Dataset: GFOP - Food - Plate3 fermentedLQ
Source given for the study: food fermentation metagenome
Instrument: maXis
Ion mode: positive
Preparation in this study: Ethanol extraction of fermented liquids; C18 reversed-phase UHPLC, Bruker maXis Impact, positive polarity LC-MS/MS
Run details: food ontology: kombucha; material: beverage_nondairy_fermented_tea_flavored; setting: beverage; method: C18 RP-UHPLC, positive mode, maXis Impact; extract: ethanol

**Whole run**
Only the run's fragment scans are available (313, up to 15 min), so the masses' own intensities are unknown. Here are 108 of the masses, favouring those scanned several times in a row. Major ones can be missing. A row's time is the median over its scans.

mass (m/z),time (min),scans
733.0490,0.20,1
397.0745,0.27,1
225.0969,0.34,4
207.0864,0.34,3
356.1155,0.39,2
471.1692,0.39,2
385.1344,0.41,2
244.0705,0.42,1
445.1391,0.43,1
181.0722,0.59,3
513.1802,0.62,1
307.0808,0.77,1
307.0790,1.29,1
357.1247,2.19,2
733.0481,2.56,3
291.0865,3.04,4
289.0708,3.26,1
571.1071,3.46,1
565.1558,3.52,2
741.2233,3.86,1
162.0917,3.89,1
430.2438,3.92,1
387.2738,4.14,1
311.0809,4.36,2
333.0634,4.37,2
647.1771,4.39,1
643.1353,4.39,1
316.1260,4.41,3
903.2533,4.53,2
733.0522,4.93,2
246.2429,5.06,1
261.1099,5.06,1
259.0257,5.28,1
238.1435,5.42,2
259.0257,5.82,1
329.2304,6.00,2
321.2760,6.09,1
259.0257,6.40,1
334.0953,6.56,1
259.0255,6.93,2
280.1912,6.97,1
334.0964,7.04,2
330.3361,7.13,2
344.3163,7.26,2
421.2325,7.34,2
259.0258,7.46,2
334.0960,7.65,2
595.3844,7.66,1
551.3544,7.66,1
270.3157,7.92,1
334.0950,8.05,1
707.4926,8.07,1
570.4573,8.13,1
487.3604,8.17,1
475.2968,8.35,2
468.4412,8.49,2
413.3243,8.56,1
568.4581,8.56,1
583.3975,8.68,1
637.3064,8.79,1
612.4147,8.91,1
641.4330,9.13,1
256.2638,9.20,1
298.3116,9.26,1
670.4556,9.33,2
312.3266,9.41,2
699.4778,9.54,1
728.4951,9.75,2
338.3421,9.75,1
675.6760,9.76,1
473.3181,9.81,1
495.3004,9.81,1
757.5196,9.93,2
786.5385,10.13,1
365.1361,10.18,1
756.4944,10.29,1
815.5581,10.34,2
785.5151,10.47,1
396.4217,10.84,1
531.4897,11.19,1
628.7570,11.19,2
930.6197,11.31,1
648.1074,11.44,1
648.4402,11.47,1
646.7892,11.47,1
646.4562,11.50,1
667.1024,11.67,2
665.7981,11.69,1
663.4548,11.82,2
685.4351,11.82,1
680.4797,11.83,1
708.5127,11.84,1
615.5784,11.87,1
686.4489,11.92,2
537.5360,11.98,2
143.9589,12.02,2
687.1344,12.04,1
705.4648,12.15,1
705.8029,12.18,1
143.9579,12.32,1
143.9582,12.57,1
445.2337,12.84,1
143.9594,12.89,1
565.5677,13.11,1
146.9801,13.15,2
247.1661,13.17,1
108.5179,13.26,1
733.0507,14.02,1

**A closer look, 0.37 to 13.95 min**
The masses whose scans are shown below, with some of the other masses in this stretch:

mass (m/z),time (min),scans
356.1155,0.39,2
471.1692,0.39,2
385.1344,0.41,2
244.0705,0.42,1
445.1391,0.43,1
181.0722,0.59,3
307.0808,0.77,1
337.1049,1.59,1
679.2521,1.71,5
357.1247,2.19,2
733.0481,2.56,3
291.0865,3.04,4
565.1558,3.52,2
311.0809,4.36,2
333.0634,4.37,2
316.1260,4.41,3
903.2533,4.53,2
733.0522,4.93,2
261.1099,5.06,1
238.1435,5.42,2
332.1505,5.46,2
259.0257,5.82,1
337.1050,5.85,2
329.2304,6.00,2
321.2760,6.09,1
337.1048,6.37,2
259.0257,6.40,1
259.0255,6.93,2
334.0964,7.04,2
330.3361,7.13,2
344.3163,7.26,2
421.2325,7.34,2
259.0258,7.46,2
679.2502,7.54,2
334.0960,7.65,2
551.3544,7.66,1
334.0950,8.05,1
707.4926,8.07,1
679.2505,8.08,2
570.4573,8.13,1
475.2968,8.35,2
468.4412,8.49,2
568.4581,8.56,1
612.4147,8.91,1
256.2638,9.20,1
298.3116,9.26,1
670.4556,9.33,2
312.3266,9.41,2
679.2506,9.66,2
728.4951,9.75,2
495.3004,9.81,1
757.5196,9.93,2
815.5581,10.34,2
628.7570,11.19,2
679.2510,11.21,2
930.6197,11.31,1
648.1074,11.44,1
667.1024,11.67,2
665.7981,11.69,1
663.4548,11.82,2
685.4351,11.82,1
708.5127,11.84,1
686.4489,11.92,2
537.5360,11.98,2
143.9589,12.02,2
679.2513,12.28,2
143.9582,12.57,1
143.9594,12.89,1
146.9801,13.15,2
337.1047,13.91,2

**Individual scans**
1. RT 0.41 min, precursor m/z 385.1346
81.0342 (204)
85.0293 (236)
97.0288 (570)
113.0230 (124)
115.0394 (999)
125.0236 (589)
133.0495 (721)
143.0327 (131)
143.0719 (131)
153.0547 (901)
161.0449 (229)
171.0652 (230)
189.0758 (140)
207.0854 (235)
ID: Likely formula C14H24O12 ([M+H]+, ion C14H25O12+). Estimated probability 0.86.
Peak assignments: 207.0854 = C8H15O6+; 189.0758 = C8H13O5+; 171.0652 = C8H11O4+; 161.0449 = C6H9O5+; 153.0547 = C8H9O3+; 133.0495 = C5H9O4+; 125.0236 = C6H5O3+; 115.0394 = C5H7O3+; 113.0230 = C5H5O3+; 97.0288 = C5H5O2+; 85.0293 = C4H5O2+; 81.0342 = C5H5O+

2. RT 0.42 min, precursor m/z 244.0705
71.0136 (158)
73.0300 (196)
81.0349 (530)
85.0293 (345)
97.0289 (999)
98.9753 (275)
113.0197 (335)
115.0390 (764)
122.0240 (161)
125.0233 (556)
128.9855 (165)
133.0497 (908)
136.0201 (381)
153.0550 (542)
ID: Low-mass fragments fit 153.0550 C8H9O3+, 115.0390 C5H7O3+, 97.0289 C5H5O2+, 85.0293 C4H5O2+, 71.0136 C3H3O2+.

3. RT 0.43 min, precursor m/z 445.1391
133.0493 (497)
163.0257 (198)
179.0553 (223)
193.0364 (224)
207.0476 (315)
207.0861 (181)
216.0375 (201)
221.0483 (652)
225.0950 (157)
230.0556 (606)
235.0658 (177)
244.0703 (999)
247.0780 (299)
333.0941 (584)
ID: Candidate ion formulas, none certain: C17H25N4O8S+ 0.08.

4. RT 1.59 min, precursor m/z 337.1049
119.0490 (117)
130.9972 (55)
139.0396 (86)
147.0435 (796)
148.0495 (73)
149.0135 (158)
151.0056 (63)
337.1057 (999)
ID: [M+Na]+ of C18H18O5, probably Diethylene glycol dibenzoate, O=C(OCCOCCOC(=O)c1ccccc1)c1ccccc1. Another ion of the same compound would help confirm this. Estimated probability 0.73.
Peak assignments: 337.1057 = C18H18NaO5+ (precursor); 147.0435 = C9H7O2+; 139.0396 = C7H7O3+; 130.9972 = C4H3O5+; 119.0490 = C8H7O+

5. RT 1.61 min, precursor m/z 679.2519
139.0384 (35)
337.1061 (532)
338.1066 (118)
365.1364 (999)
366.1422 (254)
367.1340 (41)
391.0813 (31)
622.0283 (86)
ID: Candidate ion formulas, none certain: C33H44O13P+ 0.16.

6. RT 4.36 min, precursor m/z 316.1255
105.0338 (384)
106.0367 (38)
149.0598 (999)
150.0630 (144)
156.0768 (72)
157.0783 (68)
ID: [M+H]+ of C18H18O5; best candidate, uncertain: Diethylene glycol dibenzoate, O=C(OCCOCCOC(=O)c1ccccc1)c1ccccc1. What was isolated is the M+1 isotope of that ion. Estimated probability 0.67.

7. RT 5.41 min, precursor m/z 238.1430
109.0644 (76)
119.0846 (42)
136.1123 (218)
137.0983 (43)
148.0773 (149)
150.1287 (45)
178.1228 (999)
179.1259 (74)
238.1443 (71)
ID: Likely formula C13H19NO3 ([M+H]+, ion C13H20NO3+). Estimated probability 0.85.
Peak assignments: 238.1443 = C13H20NO3+ (precursor); 178.1228 = C11H16NO+ (loss of C2H4O2); 150.1287 = C10H16N+ (loss of C3H4O3); 136.1123 = C9H14N+; 109.0644 = C7H9O+

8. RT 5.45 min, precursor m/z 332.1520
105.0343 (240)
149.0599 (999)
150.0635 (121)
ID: [M+NH4]+ of C18H18O5; best candidate, uncertain: Diethylene glycol dibenzoate, O=C(OCCOCCOC(=O)c1ccccc1)c1ccccc1. Estimated probability 0.61.
Peak assignments: 149.0599 = C9H9O2+; 105.0343 = C7H5O+
Ranked candidates for C18H18O5 [M+NH4]+: Diethylene glycol dibenzoate, O=C(OCCOCCOC(=O)c1ccccc1)c1ccccc1 61%; none of these 39%

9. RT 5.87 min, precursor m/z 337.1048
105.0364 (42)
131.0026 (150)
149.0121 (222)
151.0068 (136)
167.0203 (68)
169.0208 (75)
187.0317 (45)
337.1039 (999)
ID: Ion formula C18H18NaO5+; adduct and structure open. Another ion of the same compound would help confirm this.

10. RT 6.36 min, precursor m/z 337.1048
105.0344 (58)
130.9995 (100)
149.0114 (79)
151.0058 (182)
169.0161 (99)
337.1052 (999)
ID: Ion formula C18H18NaO5+; adduct and structure open. Another ion of the same compound would help confirm this.

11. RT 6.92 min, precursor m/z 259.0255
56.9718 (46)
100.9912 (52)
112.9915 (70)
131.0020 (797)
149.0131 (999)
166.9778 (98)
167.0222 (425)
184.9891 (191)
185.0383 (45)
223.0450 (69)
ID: Likely metal adduct ion. Estimated probability 0.82.

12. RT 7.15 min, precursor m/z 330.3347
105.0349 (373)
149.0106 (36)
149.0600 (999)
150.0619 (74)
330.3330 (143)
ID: Ion formula probably C20H44NO2+. This scan alone may not settle the call.

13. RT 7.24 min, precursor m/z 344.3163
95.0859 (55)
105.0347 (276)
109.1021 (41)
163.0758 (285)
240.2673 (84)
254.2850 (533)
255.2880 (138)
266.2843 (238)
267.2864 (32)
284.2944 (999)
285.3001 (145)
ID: Tentatively the lipid Cer 20:0;O2 (C20H41NO3, [M+H]+). Estimated probability 0.62.
Peak assignments: 284.2944 = C18H38NO+ (loss of C2H4O2); 266.2843 = C18H36N+ (loss of C2H6O3); 254.2850 = C17H36N+ (loss of C3H6O3); 109.1021 = C8H13+; 95.0859 = C7H11+

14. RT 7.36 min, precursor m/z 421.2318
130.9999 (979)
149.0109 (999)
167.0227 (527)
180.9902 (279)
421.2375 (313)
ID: Ion formula C18H39NaO7P+; adduct and structure open. This scan alone may not settle the call. Some main peaks are unassigned, so the spectrum may be mixed.

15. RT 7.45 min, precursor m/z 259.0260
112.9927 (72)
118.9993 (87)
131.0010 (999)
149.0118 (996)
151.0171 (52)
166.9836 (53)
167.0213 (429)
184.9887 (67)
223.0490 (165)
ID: Likely metal adduct ion. Estimated probability 0.82.

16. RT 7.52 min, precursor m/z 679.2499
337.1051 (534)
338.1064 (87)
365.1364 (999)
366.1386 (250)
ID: Candidate ion formulas, none certain: C33H44O13P+ 0.12.

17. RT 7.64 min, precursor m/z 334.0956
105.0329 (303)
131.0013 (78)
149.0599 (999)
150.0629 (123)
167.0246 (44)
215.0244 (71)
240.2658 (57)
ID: Candidate ion formulas, none certain: C15H17N3O4P+ 0.17.

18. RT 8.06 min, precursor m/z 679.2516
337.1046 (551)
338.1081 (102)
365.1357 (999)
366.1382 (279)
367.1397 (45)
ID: Candidate ion formulas, none certain: C33H44O13P+ 0.24; C38H40NaO10+ 0.08.

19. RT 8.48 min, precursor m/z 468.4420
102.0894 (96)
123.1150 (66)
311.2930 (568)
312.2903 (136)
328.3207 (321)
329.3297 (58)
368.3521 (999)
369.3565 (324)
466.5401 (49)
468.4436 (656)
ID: [M+H]+ of C29H57NO3; a weak lead is CCCCCCCCCCCCCCCCCC(=O)OCCN1C(C)(C)CC(O)CC1(C)C or something close to it. Estimated probability 0.63. Class: Fatty Acyls.
Peak assignments: 468.4436 = C29H58NO3+ (precursor); 368.3521 = C23H46NO2+; 328.3207 = C20H42NO2+; 312.2903 = C19H38NO2+

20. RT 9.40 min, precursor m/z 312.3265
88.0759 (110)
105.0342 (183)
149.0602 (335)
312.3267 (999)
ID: Ion formula C20H42NO+; adduct and structure open. This scan alone may not settle the call.

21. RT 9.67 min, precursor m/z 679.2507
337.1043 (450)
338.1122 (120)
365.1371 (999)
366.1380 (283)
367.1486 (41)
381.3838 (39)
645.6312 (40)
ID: Candidate ion formulas, none certain: C35H39N2O12+ 0.09.

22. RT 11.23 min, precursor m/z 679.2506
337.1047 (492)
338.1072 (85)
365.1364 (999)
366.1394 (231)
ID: Candidate ion formulas, none certain: C38H40NaO10+ 0.29.

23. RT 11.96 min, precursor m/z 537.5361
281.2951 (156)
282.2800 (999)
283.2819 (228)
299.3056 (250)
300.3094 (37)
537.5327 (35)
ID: [M+H]+ of C34H68N2O2; a weak lead is N-[2-(hexadecanoylamino)ethyl]hexadecanamide, CCCCCCCCCCCCCCCC(=O)NCCNC(=O)CCCCCCCCCCCCCCC or something close to it. Estimated probability 0.68. Class: Fatty Acyls.
Peak assignments: 537.5327 = C34H69N2O2+ (precursor); 299.3056 = C18H39N2O+; 282.2800 = C18H36NO+; 281.2951 = C18H37N2+

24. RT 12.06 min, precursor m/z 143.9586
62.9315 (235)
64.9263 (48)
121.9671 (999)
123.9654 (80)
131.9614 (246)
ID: Likely inorganic or metal-containing ion. Estimated probability 0.80.

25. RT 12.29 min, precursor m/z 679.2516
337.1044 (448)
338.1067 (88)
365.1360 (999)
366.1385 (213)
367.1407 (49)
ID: Candidate ion formulas, none certain: C38H40NaO10+ 0.12.

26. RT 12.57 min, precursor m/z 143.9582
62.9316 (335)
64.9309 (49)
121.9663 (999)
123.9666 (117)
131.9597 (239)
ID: Likely inorganic or metal-containing ion. Estimated probability 0.80.

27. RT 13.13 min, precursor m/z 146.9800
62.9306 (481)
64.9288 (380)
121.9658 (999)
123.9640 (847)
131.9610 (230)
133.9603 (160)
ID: Likely inorganic or metal-containing ion. Estimated probability 0.80.

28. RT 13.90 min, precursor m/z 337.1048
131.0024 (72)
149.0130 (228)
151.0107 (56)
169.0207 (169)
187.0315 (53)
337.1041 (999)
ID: Ion formula C18H18NaO5+; adduct and structure open. Another ion of the same compound would help confirm this.

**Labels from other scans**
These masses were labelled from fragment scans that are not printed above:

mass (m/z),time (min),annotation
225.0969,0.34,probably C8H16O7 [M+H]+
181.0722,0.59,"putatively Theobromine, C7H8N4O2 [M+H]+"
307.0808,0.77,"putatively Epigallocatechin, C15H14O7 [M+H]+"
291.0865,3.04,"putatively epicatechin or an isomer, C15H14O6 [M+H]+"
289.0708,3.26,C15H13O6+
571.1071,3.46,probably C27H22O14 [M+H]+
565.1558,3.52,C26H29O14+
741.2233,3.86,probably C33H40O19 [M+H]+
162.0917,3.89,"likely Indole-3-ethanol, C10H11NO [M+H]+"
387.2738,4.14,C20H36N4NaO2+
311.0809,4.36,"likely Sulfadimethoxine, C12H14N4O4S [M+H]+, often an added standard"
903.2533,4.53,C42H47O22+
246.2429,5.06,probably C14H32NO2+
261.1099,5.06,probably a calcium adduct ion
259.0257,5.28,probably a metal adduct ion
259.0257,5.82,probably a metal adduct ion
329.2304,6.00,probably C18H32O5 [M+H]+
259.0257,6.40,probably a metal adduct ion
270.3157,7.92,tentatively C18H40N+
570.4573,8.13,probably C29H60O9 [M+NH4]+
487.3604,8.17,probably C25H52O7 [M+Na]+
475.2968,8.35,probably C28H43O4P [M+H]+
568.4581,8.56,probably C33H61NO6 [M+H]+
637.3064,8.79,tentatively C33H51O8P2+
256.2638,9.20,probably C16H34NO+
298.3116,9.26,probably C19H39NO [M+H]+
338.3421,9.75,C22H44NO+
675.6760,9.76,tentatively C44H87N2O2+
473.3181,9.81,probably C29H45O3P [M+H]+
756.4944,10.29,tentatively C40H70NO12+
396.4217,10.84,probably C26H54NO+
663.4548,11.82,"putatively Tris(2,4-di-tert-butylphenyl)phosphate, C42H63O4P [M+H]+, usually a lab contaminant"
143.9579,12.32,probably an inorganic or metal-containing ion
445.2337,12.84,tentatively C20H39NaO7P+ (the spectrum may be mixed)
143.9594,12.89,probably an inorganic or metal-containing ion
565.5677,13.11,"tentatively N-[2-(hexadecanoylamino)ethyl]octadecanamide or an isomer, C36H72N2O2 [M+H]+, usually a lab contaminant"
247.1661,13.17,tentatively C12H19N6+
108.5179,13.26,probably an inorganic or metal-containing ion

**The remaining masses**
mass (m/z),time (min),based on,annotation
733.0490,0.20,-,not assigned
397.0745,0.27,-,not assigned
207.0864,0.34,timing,probably [M+H-H2O]+ of the molecule that gives 225.0969 (C8H16O7)
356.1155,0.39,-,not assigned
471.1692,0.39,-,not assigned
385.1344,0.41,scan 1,probably C14H24O12 [M+H]+
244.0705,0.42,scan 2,not assigned
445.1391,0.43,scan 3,not assigned
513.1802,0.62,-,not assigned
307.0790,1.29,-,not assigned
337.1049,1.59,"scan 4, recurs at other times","likely Diethylene glycol dibenzoate, C18H18O5 [M+Na]+, usually a lab contaminant (perhaps background, or a peak's tail)"
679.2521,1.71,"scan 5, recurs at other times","not assigned (perhaps background, or a peak's tail)"
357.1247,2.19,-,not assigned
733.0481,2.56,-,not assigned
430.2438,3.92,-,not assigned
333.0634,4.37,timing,"probably [M+Na]+ of the molecule that gives 311.0809 (likely Sulfadimethoxine), often an added standard"
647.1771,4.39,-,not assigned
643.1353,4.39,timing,"probably [2M+Na]+ of the molecule that gives 311.0809 (likely Sulfadimethoxine), often an added standard"
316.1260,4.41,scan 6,perhaps an isotope peak of C18H19O5+
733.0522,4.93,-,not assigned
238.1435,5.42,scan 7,probably C13H19NO3 [M+H]+
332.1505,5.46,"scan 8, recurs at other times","tentatively Diethylene glycol dibenzoate, C18H18O5 [M+NH4]+, usually a lab contaminant (perhaps background, or a peak's tail)"
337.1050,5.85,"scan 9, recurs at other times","probably C18H18NaO5+ (perhaps background, or a peak's tail)"
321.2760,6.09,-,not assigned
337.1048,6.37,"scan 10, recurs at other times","probably C18H18NaO5+ (perhaps background, or a peak's tail)"
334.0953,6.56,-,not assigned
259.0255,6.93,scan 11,probably a metal adduct ion
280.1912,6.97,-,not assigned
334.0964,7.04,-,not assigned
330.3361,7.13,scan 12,tentatively C20H44NO2+
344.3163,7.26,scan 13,"tentatively Cer 20:0;O2, C20H41NO3 [M+H]+"
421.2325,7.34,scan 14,probably C18H39NaO7P+ (the spectrum may be mixed)
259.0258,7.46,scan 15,probably a metal adduct ion
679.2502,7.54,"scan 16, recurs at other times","not assigned (perhaps background, or a peak's tail)"
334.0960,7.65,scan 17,not assigned
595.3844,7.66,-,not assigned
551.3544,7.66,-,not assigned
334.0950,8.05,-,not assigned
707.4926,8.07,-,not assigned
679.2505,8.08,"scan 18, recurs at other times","not assigned (perhaps background, or a peak's tail)"
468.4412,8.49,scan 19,"tentatively CCCCCCCCCCCCCCCCCC(=O)OCCN1C(C)(C)CC(O)CC1(C)C or an isomer, C29H57NO3 [M+H]+, usually a lab contaminant"
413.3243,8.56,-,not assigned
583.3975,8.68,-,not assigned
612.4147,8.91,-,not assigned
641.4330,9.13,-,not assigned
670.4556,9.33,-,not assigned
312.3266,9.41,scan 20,probably C20H42NO+
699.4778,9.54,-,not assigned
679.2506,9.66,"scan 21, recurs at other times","not assigned (perhaps background, or a peak's tail)"
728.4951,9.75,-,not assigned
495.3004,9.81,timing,probably [M+Na]+ of the molecule that gives 473.3181 (C29H45O3P)
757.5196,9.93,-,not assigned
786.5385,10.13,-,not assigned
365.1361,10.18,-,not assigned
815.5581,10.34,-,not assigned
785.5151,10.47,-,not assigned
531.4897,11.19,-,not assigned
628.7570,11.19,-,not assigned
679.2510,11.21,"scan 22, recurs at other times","not assigned (perhaps background, or a peak's tail)"
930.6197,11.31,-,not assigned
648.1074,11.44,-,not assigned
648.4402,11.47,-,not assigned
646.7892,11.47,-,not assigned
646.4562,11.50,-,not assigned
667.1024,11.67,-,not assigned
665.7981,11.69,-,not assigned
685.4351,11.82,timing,"probably [M+Na]+ of the molecule that gives 663.4548 (putatively Tris(2,4-di-tert-butylphenyl)phosphate), usually a lab contaminant"
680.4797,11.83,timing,"probably [M+NH4]+ of the molecule that gives 663.4548 (putatively Tris(2,4-di-tert-butylphenyl)phosphate), usually a lab contaminant"
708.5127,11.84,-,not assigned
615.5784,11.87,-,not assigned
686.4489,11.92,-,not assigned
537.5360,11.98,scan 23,"tentatively N-[2-(hexadecanoylamino)ethyl]hexadecanamide or an isomer, C34H68N2O2 [M+H]+, usually a lab contaminant"
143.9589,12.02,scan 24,probably an inorganic or metal-containing ion
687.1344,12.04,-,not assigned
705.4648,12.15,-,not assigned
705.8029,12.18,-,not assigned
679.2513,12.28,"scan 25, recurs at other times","not assigned (perhaps background, or a peak's tail)"
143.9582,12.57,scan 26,probably an inorganic or metal-containing ion
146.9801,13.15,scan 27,probably an inorganic or metal-containing ion
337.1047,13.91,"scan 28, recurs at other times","probably C18H18NaO5+ (perhaps background, or a peak's tail)"
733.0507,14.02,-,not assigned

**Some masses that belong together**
- At 0.34 min, 2 masses probably come from one molecule, C8H16O7: 225.0969 [M+H]+ and 207.0864 [M+H-H2O]+.
- At 4.36 min, 3 masses probably come from one molecule, likely Sulfadimethoxine (C12H14N4O4S), often an added standard: 311.0809 [M+H]+, 333.0634 [M+Na]+ and 643.1353 [2M+Na]+.
- At 9.81 min, 2 masses probably come from one molecule, C29H45O3P: 473.3181 [M+H]+ and 495.3004 [M+Na]+.
- At 11.82 min, 3 masses probably come from one molecule, putatively Tris(2,4-di-tert-butylphenyl)phosphate (C42H63O4P), usually a lab contaminant: 663.4548 [M+H]+, 685.4351 [M+Na]+ and 680.4797 [M+NH4]+.